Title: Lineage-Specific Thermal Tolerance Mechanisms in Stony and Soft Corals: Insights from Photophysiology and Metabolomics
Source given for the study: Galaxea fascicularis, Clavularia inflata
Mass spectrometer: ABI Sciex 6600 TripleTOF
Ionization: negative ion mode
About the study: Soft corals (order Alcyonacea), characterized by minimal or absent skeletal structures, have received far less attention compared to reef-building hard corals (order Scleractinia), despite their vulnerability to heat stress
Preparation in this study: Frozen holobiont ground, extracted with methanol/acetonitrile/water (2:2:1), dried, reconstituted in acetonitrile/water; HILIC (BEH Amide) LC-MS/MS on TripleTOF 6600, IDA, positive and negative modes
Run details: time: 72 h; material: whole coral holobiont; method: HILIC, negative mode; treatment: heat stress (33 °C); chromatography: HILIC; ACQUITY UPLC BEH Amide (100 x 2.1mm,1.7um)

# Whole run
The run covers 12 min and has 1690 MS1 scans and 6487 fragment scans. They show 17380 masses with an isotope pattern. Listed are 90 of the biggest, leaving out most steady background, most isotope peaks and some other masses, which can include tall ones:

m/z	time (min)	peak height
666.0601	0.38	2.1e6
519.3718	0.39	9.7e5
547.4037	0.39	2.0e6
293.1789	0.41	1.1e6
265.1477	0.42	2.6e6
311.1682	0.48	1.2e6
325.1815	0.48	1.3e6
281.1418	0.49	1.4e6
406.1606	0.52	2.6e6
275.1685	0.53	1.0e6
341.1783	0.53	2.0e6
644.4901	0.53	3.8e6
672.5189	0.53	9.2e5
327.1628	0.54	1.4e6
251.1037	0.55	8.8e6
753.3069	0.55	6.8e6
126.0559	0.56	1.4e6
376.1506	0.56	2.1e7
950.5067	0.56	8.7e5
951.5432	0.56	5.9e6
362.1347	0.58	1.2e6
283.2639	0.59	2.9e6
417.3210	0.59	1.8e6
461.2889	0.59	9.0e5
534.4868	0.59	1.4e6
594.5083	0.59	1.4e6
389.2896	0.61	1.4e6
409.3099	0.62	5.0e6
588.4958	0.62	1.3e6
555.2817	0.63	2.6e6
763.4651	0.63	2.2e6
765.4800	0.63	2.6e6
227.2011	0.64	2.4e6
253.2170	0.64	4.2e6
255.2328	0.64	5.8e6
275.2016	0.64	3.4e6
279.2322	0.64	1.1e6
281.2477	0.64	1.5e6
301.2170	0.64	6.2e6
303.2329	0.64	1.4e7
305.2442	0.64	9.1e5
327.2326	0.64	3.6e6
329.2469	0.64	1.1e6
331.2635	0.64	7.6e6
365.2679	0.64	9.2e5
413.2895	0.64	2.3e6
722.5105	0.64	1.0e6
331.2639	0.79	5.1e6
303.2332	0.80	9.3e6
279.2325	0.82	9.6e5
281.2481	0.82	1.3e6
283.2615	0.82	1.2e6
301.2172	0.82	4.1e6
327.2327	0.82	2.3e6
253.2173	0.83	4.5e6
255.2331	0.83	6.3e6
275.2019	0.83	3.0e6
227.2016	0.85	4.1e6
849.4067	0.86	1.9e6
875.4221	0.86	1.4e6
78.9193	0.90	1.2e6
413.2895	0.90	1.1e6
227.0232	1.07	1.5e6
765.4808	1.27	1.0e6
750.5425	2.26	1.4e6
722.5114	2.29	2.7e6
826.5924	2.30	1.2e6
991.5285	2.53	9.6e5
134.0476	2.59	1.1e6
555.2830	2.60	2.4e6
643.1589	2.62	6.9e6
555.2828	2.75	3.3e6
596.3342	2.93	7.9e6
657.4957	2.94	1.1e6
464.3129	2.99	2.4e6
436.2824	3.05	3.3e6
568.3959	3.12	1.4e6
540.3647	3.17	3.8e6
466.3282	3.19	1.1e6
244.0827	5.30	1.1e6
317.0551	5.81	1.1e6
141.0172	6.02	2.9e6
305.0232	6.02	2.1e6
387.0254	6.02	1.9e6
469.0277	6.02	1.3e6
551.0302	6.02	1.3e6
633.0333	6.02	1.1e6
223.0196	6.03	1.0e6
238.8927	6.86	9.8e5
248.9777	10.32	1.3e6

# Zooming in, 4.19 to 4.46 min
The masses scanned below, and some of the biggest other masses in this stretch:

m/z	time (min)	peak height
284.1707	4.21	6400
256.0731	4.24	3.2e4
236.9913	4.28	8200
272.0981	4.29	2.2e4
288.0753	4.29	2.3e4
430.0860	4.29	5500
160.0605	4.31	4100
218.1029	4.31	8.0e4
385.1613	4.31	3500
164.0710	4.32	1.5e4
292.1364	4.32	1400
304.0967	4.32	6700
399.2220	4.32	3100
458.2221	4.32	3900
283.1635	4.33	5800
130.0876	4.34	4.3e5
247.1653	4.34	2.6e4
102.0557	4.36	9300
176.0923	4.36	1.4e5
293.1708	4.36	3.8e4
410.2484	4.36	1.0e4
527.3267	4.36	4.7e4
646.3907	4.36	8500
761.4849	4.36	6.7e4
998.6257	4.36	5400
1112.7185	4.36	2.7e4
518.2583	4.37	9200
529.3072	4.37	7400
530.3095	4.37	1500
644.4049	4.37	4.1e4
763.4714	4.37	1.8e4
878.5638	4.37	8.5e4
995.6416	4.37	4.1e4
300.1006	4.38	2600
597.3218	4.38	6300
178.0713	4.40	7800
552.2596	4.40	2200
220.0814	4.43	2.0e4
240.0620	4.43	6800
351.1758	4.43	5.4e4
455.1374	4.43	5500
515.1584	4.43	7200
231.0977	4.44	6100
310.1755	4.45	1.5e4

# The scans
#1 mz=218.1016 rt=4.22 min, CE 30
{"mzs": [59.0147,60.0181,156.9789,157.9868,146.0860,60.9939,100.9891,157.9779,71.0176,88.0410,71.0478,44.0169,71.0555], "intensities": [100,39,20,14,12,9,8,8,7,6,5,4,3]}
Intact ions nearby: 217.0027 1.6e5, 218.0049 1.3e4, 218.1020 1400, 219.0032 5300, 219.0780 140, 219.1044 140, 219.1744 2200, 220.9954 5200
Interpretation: The ion is C9H16NO5-. A better scan would help confirm this. Confidence 0.96. The spectrum may be mixed.

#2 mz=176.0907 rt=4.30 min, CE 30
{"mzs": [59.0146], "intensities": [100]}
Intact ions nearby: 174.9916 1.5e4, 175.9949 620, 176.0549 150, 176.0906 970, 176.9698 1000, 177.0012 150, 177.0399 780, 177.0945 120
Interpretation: The ion is C7H14NO4-. Another ion of the same compound would help confirm this. Confidence 0.90.

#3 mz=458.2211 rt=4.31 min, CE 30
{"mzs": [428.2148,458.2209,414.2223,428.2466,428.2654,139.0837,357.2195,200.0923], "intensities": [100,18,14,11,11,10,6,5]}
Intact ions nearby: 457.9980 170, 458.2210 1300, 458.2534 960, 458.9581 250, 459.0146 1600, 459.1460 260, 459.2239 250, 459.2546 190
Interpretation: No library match. No confident formula. Mass differences fit CH2O to 428.2148. The spectrum may be mixed.

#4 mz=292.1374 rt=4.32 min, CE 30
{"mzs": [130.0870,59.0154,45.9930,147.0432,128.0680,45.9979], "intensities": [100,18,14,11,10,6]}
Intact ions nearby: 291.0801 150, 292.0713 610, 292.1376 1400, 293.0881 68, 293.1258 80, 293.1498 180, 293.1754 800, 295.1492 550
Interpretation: Tentative composition C12H22NO7-. A better scan would help confirm this. Confidence 0.78.
Possible structures for C12H23NO7 [M-H]- (probability): 11% CCC(C)C(N)C(=O)OCC1OC(O)C(O)C(O)C1O; 3% CC(C)CC(N)C(=O)OC1C(O)C(O)OC(CO)C1O; 3% CC(C)CC(N)C(=O)OCC1OC(O)C(O)C(O)C1O; 83% none of these

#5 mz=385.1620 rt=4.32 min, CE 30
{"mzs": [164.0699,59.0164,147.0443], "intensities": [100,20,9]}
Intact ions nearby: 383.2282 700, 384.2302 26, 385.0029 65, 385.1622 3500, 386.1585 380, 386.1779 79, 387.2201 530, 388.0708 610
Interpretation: Tentative composition C17H25N2O8-. Confidence 0.59.

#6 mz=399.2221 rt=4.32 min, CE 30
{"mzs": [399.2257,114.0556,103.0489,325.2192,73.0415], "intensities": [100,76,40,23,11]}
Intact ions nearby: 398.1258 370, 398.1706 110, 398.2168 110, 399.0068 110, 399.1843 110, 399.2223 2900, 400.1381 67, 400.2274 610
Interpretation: C18H31N4O6-; most likely C18H32N4O6 as [M-H]-. No structure assigned. Confidence 0.91. Likely class: Polypeptides. A better scan would help confirm this.

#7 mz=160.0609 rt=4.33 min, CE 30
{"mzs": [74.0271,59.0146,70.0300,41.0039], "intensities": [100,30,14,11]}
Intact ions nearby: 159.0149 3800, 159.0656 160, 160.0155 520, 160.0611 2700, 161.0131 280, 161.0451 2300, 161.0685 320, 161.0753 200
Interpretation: Fragment formulas: 70.0300 C3H4NO-, 59.0146 C2H3O2-, 41.0039 C2HO-. The ion is C6H10NO4-. Much of the strong signal is not assigned to this ion.

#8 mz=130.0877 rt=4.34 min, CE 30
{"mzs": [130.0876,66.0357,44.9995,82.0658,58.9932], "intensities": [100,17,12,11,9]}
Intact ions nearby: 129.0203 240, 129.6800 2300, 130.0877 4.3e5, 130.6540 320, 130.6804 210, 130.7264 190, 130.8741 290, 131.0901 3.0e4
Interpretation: Fragments: 82.0658 C5H8N-, 66.0357 C4H4N-, 44.9995 CHO2-. C6H12NO2-; most likely C6H13NO2 as [M-H]-. No structure assigned. Confidence 0.78.
Possible structures for C6H13NO2 [M-H]- (probability): 41% Leucine, CC(C)CC(N)C(=O)O; 16% Isoleucine, CCC(C)C(N)C(=O)O; 5% Norleucine, CCCCC(N)C(=O)O; 38% none of these

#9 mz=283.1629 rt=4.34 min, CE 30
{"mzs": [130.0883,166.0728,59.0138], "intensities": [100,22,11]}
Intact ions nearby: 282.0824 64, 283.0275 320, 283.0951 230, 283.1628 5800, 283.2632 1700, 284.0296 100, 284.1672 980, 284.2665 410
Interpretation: Appears at about the same time as scan 8, and the two masses fit one molecule, C6H13NO2, as [M-H]- there and [2M+Na-2H]- here. Without that clue: C14H23N2O4-; most likely C14H24N2O4 as [M-H]-. No structure assigned. A better scan would help confirm this. Confidence 0.82.

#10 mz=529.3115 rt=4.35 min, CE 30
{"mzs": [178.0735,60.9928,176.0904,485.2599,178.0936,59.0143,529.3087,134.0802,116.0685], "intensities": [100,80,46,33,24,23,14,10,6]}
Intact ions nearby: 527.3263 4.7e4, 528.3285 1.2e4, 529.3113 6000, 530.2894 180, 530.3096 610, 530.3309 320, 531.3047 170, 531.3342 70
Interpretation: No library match. Ranked ion formulas (unconfirmed): C26H45N2O9-, score 0.10. By mass alone: 134.0802 C5H12NO3-, 59.0143 C2H3O2-.

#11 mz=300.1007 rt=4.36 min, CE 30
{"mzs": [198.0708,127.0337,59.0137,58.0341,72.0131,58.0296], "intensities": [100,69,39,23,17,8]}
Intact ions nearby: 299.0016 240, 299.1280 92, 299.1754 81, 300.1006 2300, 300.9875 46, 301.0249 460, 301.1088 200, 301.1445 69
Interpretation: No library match. No confident formula. By mass alone: 59.0137 C2H3O2-, 58.0296 C2H4NO-.

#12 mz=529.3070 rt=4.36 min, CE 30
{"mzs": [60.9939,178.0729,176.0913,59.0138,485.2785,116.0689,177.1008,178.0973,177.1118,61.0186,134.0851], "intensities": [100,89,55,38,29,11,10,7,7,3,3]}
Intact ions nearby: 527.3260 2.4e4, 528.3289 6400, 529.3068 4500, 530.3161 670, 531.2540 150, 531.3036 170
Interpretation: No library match. Ranked ion formulas (unconfirmed): C33H41N2O4-, score 0.14. By mass alone: 59.0138 C2H3O2-.

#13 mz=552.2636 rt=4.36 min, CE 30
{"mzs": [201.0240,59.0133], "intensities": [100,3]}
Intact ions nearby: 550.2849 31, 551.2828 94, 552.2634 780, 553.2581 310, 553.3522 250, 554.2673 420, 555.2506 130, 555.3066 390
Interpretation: C25H38N5O9-; most likely C25H39N5O9 as [M-H]-. No structure assigned. A better scan would help confirm this. Confidence 0.71.

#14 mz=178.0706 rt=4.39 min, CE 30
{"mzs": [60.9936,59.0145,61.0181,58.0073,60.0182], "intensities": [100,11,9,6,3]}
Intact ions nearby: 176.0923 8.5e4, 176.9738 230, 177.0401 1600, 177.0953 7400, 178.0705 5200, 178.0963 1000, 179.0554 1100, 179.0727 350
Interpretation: The ion is C6H12NO5-. Confidence 0.99.

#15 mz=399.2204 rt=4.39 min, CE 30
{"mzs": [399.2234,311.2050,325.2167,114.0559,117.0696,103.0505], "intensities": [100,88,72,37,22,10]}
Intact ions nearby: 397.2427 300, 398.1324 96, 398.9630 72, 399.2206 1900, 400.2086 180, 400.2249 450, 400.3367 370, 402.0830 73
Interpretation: The ion is C18H31N4O6-. A better scan would help confirm this.

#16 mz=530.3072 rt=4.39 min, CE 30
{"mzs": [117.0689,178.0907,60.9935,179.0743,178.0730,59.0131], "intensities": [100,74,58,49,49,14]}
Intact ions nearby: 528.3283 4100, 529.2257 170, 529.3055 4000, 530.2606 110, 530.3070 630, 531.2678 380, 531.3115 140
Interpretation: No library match. Ranked ion formulas (unconfirmed): C23H49NO10P-, score 0.49. By mass alone: 59.0131 C2H3O2-.

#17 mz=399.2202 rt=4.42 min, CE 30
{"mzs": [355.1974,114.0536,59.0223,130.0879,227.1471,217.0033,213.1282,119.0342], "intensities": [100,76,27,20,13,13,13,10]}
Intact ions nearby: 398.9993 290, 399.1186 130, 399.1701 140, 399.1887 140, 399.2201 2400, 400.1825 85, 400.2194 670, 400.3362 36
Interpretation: C18H31N4O6-; most likely C18H32N4O6 as [M-H]-. No structure assigned. Confidence 0.91. Likely class: Polypeptides. A better scan would help confirm this.

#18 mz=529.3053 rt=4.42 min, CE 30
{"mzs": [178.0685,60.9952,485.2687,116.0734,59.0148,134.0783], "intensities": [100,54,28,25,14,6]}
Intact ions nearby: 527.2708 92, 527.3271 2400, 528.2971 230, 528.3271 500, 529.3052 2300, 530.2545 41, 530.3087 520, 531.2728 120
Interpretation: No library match. No confident formula. By mass alone: 116.0734 C5H10NO2-, 59.0148 C2H3O2-.

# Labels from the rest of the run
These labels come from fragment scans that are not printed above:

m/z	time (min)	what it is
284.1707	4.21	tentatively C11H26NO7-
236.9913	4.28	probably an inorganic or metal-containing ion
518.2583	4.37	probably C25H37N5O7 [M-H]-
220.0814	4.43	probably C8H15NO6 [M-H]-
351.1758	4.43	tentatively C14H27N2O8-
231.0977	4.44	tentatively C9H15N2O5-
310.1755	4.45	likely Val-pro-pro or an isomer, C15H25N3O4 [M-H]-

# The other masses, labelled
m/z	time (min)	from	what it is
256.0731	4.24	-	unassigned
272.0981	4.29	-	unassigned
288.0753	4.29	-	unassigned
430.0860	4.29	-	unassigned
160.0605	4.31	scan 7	probably C6H10NO4- (the spectrum may be mixed)
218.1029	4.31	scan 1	probably C9H16NO5- (the spectrum may be mixed)
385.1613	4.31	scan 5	tentatively C17H25N2O8-
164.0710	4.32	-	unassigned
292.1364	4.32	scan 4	tentatively C12H22NO7-
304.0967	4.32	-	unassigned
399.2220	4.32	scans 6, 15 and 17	probably C18H32N4O6 [M-H]-
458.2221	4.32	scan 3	unassigned
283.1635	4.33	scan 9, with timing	probably C14H24N2O4 [M-H]-, though it may just be [2M+Na-2H]- of the molecule that gives 130.0876 (C6H13NO2)
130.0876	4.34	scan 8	probably C6H13NO2 [M-H]-
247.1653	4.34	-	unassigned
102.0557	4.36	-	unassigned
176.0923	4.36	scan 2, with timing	probably [M+HCOO]- of the molecule that gives 130.0876 (C6H13NO2)
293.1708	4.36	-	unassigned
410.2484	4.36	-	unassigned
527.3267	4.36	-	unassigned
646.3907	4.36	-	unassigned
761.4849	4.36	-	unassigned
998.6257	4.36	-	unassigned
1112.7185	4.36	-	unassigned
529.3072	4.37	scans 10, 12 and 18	unassigned
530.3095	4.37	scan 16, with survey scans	probably an isotope peak of 529.3072
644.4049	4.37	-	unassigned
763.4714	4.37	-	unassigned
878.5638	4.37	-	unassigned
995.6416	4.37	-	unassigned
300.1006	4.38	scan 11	unassigned
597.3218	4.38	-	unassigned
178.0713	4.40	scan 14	C6H12NO5-
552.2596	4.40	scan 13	probably C25H39N5O9 [M-H]-
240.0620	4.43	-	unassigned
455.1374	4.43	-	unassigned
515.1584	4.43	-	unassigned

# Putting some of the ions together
- At 4.34 min, 2 masses probably come from one molecule, C6H13NO2: 130.0876 [M-H]- and 176.0923 [M+HCOO]-.